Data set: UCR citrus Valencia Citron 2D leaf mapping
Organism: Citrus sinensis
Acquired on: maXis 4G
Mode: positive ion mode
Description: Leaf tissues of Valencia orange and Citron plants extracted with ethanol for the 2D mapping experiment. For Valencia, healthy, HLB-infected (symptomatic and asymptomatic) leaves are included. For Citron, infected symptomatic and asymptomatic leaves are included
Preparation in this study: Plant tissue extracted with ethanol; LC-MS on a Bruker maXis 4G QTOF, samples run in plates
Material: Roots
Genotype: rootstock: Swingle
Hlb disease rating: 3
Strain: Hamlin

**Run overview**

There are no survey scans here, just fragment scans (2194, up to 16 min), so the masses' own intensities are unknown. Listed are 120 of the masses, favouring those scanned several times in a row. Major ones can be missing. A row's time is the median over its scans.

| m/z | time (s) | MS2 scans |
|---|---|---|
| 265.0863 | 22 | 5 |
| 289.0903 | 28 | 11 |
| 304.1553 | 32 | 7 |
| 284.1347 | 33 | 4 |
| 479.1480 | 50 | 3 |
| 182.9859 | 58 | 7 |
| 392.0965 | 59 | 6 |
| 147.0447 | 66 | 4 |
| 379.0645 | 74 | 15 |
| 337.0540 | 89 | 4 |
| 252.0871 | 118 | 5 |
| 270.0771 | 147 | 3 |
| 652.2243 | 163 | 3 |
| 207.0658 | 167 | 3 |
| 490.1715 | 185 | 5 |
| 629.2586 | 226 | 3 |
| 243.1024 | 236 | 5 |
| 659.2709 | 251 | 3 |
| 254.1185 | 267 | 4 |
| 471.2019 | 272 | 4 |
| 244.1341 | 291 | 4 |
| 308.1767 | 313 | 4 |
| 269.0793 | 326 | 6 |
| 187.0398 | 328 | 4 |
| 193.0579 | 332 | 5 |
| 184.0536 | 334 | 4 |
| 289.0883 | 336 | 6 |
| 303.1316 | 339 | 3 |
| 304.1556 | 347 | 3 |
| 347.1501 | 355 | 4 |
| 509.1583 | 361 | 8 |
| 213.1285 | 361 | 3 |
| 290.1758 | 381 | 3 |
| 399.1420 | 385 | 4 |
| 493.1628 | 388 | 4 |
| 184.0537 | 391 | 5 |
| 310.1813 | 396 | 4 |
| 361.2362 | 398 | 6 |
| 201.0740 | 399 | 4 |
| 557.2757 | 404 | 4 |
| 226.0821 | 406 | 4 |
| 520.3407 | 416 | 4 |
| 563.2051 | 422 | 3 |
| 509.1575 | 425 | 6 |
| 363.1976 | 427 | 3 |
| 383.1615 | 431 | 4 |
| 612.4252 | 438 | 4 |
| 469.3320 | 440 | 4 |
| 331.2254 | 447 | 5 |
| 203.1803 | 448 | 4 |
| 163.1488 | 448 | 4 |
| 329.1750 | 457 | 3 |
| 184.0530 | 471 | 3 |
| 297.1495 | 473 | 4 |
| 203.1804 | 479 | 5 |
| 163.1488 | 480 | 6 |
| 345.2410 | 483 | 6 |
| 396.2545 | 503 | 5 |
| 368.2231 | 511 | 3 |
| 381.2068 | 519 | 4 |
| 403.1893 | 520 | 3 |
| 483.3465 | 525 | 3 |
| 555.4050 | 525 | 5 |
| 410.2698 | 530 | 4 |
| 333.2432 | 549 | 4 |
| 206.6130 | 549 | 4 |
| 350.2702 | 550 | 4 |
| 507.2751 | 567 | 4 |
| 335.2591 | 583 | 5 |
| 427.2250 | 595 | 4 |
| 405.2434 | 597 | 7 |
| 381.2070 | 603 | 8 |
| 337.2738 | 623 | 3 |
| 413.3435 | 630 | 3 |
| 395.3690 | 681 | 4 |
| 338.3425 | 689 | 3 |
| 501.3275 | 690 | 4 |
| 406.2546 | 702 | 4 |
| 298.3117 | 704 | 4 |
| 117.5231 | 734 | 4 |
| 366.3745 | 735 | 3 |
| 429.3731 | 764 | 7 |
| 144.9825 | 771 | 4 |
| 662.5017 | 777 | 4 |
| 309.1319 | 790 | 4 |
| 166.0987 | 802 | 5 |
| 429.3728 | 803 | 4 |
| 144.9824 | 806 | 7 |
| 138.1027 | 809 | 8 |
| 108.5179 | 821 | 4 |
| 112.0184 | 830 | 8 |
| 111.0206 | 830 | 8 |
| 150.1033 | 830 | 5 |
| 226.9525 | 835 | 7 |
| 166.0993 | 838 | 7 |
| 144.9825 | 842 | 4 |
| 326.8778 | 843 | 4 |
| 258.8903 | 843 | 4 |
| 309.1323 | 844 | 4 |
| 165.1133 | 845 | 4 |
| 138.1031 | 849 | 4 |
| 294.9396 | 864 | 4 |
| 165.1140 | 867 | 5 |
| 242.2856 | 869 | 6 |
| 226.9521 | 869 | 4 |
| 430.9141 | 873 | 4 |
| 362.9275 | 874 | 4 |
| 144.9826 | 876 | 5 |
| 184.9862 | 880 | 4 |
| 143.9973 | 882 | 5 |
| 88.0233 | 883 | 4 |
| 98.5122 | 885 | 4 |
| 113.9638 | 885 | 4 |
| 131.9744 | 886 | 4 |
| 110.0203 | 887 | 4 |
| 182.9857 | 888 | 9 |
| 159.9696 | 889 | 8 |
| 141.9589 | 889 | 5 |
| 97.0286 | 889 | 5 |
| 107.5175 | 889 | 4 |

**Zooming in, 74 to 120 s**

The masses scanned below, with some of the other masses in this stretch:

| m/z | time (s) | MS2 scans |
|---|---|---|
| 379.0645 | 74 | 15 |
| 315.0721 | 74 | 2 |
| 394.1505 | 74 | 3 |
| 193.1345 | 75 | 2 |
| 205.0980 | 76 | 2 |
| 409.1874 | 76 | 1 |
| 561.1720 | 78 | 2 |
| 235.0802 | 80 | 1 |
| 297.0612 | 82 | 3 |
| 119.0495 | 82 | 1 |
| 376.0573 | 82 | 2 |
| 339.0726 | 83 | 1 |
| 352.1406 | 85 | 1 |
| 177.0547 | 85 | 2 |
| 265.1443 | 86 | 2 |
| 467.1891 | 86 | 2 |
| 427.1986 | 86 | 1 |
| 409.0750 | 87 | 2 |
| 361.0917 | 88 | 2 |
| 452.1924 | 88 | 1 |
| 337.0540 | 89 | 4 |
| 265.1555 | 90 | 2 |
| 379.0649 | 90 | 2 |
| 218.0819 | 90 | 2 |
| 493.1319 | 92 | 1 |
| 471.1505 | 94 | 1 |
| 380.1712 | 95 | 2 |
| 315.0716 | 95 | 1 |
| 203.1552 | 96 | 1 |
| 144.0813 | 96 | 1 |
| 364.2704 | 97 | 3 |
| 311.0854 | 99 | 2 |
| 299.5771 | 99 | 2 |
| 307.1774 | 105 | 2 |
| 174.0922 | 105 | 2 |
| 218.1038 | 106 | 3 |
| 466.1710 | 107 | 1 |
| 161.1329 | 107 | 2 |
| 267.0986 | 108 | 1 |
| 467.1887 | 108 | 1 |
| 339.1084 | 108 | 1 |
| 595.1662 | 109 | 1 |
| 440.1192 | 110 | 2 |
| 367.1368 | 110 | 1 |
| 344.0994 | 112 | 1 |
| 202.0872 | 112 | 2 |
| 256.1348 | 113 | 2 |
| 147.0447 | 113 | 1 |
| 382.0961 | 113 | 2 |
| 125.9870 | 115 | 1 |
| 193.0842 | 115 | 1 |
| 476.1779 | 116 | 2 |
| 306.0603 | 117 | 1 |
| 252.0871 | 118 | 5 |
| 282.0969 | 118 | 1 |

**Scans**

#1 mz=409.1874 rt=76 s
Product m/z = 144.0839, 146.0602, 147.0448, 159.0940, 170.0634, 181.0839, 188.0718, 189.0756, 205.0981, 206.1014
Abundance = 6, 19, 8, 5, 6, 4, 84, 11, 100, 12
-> Ion formula C22H25N4O4+; adduct and structure open. (p = 0.99). Class: Indoles and derivatives.
Annotated peaks:
  146.0602 = C9H8NO+
  147.0448 = C9H7O2+
  188.0718 = C11H10NO2+
  205.0981 = C11H13N2O2+

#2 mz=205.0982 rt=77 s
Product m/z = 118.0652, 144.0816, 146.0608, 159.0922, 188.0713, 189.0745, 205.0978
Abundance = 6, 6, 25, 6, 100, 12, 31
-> Putatively Tryptophan (C11H12N2O2, [M+H]+): c1[nH]c2ccccc2c1CC(N)C(=O)O The spectrum does not separate it from O=C(O)CNCc1c[nH]c2ccccc12. (Organoheterocyclic compounds / Indoles and derivatives).
Annotated peaks:
  118.0652 = C8H8N+ loss of C3H5NO2
  144.0816 = C10H10N+ loss of CH3NO2
  146.0608 = C9H8NO+ loss of C2H5NO
  159.0922 = C10H11N2+ loss of CH2O2
  188.0713 = C11H10NO2+ loss of NH3
  205.0978 = C11H13N2O2+ precursor

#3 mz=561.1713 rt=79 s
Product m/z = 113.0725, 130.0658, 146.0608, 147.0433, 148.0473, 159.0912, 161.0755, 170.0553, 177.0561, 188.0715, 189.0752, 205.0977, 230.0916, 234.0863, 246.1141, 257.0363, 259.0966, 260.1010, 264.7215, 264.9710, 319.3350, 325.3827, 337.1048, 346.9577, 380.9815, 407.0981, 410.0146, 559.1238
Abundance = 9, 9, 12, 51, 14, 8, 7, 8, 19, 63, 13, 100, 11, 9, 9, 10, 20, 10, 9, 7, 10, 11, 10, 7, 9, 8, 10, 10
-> Low-mass fragments fit 170.0553 C6H8N3O3+, 130.0658 C9H8N+, 113.0725 C5H9N2O+.

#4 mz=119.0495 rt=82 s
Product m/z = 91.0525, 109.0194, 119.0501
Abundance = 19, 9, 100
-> Ion formula C8H7O+; adduct and structure open. This scan alone may not settle the call.

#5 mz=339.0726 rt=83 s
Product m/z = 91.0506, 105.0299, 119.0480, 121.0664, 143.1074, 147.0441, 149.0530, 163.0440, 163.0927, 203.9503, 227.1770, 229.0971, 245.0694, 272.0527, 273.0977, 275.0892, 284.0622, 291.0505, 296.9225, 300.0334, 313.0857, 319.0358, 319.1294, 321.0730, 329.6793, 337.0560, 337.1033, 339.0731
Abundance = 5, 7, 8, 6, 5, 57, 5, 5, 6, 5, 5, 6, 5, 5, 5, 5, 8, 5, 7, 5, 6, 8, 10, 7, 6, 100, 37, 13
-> Tentative composition C15H15O9+. This scan alone may not settle the call.

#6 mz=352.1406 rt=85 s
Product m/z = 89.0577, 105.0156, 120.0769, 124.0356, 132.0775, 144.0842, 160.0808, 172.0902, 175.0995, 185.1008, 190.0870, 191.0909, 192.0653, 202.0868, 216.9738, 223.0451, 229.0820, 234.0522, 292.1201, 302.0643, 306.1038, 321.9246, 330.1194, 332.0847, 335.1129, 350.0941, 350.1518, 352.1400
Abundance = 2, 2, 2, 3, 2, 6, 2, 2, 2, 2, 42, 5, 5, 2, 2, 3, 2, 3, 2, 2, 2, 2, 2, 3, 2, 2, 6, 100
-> Ion C17H22NO7+, likely [M+H]+ of C17H21NO7; structure open. This scan alone may not settle the call. (p = 0.89).
Chance of each structure for C17H21NO7 [M+H]+:
  Cn1c(=O)cc(COC2OC(CO)C(O)C(O)C2O)c2ccccc21 (in silico), p=7%
  Cn1c(COC2OC(CO)C(O)C(O)C2O)cc(=O)c2ccccc21 (in silico), p=6%
  something else, p=87%
Annotated peaks:
  190.0870 = C11H12NO2+
  192.0653 = C10H10NO3+
  202.0868 = C12H12NO2+
  292.1201 = C15H18NO5+ loss of C2H4O2
  335.1129 = C17H19O7+ loss of NH3
  352.1400 = C17H22NO7+ precursor

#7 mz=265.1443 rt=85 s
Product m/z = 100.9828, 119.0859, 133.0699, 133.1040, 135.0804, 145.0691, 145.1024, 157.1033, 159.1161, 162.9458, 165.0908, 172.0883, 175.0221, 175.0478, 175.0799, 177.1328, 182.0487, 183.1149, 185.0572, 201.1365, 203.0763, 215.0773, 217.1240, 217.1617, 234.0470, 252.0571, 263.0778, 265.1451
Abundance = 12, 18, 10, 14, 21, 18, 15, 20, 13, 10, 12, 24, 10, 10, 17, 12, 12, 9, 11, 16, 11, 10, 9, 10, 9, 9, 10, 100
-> Ion C15H21O4+, likely [M+H]+ of C15H20O4; structure open.

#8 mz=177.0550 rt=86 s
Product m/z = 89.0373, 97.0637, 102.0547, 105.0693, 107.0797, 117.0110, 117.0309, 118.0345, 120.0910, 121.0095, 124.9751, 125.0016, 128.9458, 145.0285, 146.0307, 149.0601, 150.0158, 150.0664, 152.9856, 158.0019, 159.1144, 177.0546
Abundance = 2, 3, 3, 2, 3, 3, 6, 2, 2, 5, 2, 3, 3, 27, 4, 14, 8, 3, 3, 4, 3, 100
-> Ion C10H9O3+, likely [M+H]+ of C10H8O3; structure open.

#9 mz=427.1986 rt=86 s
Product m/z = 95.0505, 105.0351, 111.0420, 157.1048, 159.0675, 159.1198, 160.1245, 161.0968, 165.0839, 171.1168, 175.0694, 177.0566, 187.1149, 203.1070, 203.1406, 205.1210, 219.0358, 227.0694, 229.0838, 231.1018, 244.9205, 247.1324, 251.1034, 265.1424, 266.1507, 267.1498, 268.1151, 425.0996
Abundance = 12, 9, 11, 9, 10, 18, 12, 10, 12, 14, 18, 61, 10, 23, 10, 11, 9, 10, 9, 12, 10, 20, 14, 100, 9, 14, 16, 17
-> Tentative composition C21H31O9+. This scan alone may not settle the call. (p = 0.66).
Annotated peaks:
  95.0505 = C6H7O+
  105.0351 = C7H5O+
  161.0968 = C11H13O+
  171.1168 = C13H15+
  177.0566 = C10H9O3+
  203.1070 = C13H15O2+
  205.1210 = C13H17O2+
  227.0694 = C14H11O3+
  231.1018 = C14H15O3+
  247.1324 = C15H19O3+
  265.1424 = C15H21O4+

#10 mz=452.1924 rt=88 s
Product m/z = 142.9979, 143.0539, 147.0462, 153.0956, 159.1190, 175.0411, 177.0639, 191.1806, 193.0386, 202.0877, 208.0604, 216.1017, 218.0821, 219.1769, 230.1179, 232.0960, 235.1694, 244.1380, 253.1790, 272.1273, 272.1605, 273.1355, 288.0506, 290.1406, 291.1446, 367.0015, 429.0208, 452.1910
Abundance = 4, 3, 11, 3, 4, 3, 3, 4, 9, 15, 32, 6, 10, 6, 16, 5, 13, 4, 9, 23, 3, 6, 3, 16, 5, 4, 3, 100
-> Ion C22H30NO9+, likely [M+H]+ of C22H29NO9; structure open. (p = 0.89). Class: Quinolines and derivatives. This scan alone may not settle the call.
Annotated peaks:
  142.9979 = C5H3O5+
  191.1806 = C14H23+
  202.0877 = C12H12NO2+
  208.0604 = C10H10NO4+
  216.1017 = C13H14NO2+
  218.0821 = C12H12NO3+
  219.1769 = C15H23O+
  230.1179 = C14H16NO2+
  232.0960 = C13H14NO3+
  235.1694 = C15H23O2+
  253.1790 = C15H25O3+
  272.1273 = C16H18NO3+
  273.1355 = C13H21O6+
  290.1406 = C16H20NO4+
  452.1910 = C22H30NO9+ precursor

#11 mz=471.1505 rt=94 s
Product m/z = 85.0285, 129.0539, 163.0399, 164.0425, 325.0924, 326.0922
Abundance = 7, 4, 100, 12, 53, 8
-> Ion C21H27O12+, likely [M+H]+ of C21H26O12; structure open. (p = 0.97).
Chance of each structure for C21H26O12 [M+H]+:
  CC1OC(OCC2OC(Oc3ccc4ccc(=O)oc4c3)C(O)C(O)C2O)C(O)C(O)C1O, p=43%
  CC1OC(OC2C(Oc3ccc4ccc(=O)oc4c3)OC(CO)C(O)C2O)C(O)C(O)C1O, p=6%
  something else, p=51%
Annotated peaks:
  85.0285 = C4H5O2+
  129.0539 = C6H9O3+
  163.0399 = C9H7O3+
  325.0924 = C15H17O8+

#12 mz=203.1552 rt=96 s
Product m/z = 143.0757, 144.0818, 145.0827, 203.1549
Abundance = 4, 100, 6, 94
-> Ion C13H19N2+, likely [M+H]+ of C13H18N2; structure open. (p = 0.81). Class: Indoles and derivatives. This scan alone may not settle the call.
Annotated peaks:
  144.0818 = C10H10N+ loss of C3H9N
  203.1549 = C13H19N2+ precursor

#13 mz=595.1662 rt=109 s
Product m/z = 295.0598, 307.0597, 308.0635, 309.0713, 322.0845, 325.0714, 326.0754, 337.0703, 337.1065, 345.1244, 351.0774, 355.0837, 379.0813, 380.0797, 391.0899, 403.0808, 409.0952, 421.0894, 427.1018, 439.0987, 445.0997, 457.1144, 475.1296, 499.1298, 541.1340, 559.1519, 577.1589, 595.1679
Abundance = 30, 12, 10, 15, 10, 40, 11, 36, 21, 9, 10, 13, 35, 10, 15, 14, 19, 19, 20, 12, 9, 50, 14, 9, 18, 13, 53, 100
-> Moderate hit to Vicenin 2, O=c1cc(-c2ccc(O)cc2)oc2c(C3OC(CO)C(O)C(O)C3O)c(O)c(C3OC(CO)C(O)C(O)C3O)c(O)c12; C27H30O15 as [M+H]+. The formula is firmer than the structure. Compound class: Flavonoids.
Annotated peaks:
  295.0598 = C17H11O5+
  307.0597 = C18H11O5+
  325.0714 = C18H13O6+
  337.0703 = C19H13O6+
  355.0837 = C19H15O7+
  409.0952 = C15H21O13+
  427.1018 = C22H19O9+
  445.0997 = C18H21O13+
  457.1144 = C23H21O10+
  541.1340 = C27H25O12+ loss of 3 H2O
  577.1589 = C27H29O14+ loss of H2O
  595.1679 = C27H31O15+ precursor

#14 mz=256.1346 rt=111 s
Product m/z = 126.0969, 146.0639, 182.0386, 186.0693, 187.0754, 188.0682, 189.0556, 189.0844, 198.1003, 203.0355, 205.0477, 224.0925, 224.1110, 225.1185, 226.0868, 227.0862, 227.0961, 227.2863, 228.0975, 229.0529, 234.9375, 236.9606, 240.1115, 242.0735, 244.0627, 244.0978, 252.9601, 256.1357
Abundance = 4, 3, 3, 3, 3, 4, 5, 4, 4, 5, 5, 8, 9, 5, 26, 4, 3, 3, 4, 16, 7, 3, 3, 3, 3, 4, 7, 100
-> Ion formula C16H18NO2+; adduct and structure open. This scan alone may not settle the call.

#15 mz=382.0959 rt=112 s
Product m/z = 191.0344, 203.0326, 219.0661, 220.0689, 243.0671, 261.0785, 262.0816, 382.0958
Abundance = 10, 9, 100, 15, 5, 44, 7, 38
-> Tentative composition C17H20NO7S+. (p = 0.78).
Annotated peaks:
  191.0344 = C10H7O4+
  203.0326 = C11H7O4+
  219.0661 = C12H11O4+
  382.0958 = C17H20NO7S+ precursor

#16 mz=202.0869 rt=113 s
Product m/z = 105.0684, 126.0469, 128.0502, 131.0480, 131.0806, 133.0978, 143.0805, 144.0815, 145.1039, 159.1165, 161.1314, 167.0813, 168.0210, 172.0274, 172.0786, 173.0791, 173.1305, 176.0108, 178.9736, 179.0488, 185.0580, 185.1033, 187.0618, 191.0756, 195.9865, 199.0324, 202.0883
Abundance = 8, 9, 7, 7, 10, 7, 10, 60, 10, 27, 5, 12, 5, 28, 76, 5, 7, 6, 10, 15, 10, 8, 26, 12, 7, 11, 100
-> Ion formula C12H12NO2+; adduct and structure open. This scan alone may not settle the call.

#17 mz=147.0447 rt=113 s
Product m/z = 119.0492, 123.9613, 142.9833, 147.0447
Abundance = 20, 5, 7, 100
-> Ion formula C9H7O2+; adduct and structure open. This scan alone may not settle the call. (p = 0.95).
Annotated peaks:
  119.0492 = C8H7O+ loss of CO
  147.0447 = C9H7O2+ precursor

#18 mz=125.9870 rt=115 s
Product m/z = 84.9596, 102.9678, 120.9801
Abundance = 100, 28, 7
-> Reads as calcium adduct ion (CaC3H4NO2+). (p = 0.65)

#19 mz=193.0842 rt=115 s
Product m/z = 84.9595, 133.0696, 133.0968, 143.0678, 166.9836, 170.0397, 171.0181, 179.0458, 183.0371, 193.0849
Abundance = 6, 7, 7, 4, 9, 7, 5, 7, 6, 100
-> Ion formula C11H13O3+; adduct and structure open. This scan alone may not settle the call.

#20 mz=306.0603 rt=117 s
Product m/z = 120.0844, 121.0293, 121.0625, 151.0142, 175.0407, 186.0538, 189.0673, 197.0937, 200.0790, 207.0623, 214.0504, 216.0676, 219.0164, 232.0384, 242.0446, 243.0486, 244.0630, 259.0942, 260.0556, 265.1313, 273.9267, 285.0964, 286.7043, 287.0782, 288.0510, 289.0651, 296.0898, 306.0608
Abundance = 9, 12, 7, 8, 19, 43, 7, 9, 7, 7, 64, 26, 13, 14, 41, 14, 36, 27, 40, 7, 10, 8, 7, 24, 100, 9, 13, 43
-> Ion C14H12NO7+, likely [M+H]+ of C14H11NO7; structure open. (p = 0.78).
Chance of each structure for C14H11NO7 [M+H]+:
  O=C(O)CC(NC1=CC(=O)c2c(O)cccc2C1=O)C(=O)O (in silico), p=11%
  2-[(8-methoxy-2-oxochromen-3-yl)amino]but-2-enedioic acid, COc1cccc2cc(NC(=CC(=O)O)C(=O)O)c(=O)oc12, p=4%
  something else, p=85%
Annotated peaks:
  121.0293 = C7H5O2+
  175.0407 = C10H7O3+
  186.0538 = C11H8NO2+
  214.0504 = C12H8NO3+ loss of C2H4O4
  216.0676 = C12H10NO3+ loss of C2H2O4
  242.0446 = C13H8NO4+ loss of CH2O2 + H2O
  244.0630 = C13H10NO4+ loss of CH2O3
  260.0556 = C13H10NO5+ loss of CH2O2
  288.0510 = C14H10NO6+ loss of H2O
  306.0608 = C14H12NO7+ precursor

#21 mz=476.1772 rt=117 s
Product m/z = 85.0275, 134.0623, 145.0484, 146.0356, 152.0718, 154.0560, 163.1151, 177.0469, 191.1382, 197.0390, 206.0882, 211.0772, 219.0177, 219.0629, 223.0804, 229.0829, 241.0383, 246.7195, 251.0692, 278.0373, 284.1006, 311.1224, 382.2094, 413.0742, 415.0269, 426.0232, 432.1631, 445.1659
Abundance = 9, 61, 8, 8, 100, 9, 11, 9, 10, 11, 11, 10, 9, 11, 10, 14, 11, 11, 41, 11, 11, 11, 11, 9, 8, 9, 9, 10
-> [M+H]+ of C20H29NO12; a weak lead is NC(=O)C(OC1OC(COC2OC(CO)C(O)C(O)C2O)C(O)C(O)C1O)c1ccccc1 or something close to it. (p = 0.58).
Chance of each structure for C20H29NO12 [M+H]+:
  NC(=O)C(OC1OC(COC2OC(CO)C(O)C(O)C2O)C(O)C(O)C1O)c1ccccc1, p=18%
  something else, p=82%
Annotated peaks:
  85.0275 = C4H5O2+
  152.0718 = C8H10NO2+
  211.0772 = C14H11O2+
  223.0804 = C8H15O7+
  251.0692 = C16H11O3+
  278.0373 = C5H12NO12+
  284.1006 = C9H18NO9+

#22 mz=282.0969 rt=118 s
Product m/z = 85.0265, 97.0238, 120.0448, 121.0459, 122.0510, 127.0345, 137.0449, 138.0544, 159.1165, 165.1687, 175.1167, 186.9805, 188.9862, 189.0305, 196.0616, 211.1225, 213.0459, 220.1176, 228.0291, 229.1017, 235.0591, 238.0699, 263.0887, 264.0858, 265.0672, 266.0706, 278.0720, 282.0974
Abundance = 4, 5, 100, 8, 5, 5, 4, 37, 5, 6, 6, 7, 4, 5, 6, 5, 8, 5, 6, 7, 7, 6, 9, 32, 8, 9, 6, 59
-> Tentative composition C13H16NO6+. (p = 0.60).
Chance of each structure:
  anthraniloyl-O-glucose, Nc1ccccc1C(=O)OC1OC(CO)C(O)C(O)C1O as [M+H-H2O]+, p=14%
  N#Cc1ccc(OC2OC(CO)C(O)C(O)C2O)cc1 as [M+H]+, p=3%
  something else, p=83%
Annotated peaks:
  120.0448 = C7H6NO+
  137.0449 = C4H9O5+
  138.0544 = C7H8NO2+
  196.0616 = C9H10NO4+ loss of C4H6O2
  235.0591 = C12H11O5+ loss of CH5NO
  238.0699 = C11H12NO5+ loss of C2H4O
  264.0858 = C13H14NO5+ loss of H2O
  282.0974 = C13H16NO6+ precursor

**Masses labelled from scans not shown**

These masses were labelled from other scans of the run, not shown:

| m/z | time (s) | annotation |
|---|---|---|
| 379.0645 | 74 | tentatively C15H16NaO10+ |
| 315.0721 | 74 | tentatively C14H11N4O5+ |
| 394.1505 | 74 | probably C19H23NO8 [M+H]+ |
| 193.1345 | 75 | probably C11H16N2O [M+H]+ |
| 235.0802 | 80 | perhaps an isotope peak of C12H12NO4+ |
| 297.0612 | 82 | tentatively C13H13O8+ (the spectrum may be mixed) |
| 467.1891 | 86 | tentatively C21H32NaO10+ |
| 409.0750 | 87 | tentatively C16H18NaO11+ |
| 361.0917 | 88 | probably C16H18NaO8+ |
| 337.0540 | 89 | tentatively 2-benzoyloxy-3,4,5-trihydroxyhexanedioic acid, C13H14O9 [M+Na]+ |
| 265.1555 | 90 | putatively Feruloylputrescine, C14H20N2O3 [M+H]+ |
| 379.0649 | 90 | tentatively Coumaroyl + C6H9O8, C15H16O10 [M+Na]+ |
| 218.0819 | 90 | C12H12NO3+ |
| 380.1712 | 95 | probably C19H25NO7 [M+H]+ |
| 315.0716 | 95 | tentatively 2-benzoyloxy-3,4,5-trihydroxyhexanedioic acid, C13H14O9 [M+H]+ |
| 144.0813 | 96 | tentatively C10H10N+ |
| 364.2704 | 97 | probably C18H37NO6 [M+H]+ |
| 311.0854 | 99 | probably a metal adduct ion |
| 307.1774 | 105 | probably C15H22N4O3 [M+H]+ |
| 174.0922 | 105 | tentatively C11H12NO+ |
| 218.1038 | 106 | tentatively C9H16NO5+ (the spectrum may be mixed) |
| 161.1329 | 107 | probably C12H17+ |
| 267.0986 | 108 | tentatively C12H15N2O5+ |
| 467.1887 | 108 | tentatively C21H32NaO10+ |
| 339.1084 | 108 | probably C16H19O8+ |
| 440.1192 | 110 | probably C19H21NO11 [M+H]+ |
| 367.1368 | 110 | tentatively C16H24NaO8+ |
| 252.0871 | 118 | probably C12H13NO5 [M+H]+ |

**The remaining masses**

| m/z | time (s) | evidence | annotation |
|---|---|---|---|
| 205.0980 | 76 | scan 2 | putatively Tryptophan or an isomer, C11H12N2O2 [M+H]+ |
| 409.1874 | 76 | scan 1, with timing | probably [2M+H]+ of the molecule that gives 205.0980 (putatively Tryptophan or an isomer) |
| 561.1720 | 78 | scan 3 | unlabelled |
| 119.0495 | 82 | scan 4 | probably C8H7O+ |
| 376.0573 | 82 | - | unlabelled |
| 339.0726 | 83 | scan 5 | tentatively C15H15O9+ |
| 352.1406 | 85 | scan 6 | probably C17H21NO7 [M+H]+ |
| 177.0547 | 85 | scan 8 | probably C10H8O3 [M+H]+ |
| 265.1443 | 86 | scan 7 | probably C15H20O4 [M+H]+ |
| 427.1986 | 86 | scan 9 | tentatively C21H31O9+ |
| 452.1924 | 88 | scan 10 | probably C22H29NO9 [M+H]+ |
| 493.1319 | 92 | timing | probably [M+Na]+ of the molecule that gives 471.1505 (C21H26O12) |
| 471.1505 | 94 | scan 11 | probably C21H26O12 [M+H]+ |
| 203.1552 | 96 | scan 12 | probably C13H18N2 [M+H]+ |
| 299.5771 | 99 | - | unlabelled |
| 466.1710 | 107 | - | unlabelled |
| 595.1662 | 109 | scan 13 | tentatively Vicenin 2 or an isomer, C27H30O15 [M+H]+ |
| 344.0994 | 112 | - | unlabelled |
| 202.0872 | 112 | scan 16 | probably C12H12NO2+ |
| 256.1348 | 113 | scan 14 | probably C16H18NO2+ |
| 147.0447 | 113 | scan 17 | probably C9H7O2+ |
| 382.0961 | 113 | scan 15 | tentatively C17H20NO7S+ |
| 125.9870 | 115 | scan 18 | probably a calcium adduct ion |
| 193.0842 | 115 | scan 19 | probably C11H13O3+ |
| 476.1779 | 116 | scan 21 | tentatively NC(=O)C(OC1OC(COC2OC(CO)C(O)C(O)C2O)C(O)C(O)C1O)c1ccccc1 or an isomer, C20H29NO12 [M+H]+ |
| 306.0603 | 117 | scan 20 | probably C14H11NO7 [M+H]+ |
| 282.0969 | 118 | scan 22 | tentatively C13H16NO6+ |

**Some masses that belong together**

- At 76 s, 2 masses probably come from one molecule, putatively Tryptophan or an isomer (C11H12N2O2): 205.0980 [M+H]+ and 409.1874 [2M+H]+.
- At 94 s, 2 masses probably come from one molecule, C21H26O12: 471.1505 [M+H]+ and 493.1319 [M+Na]+.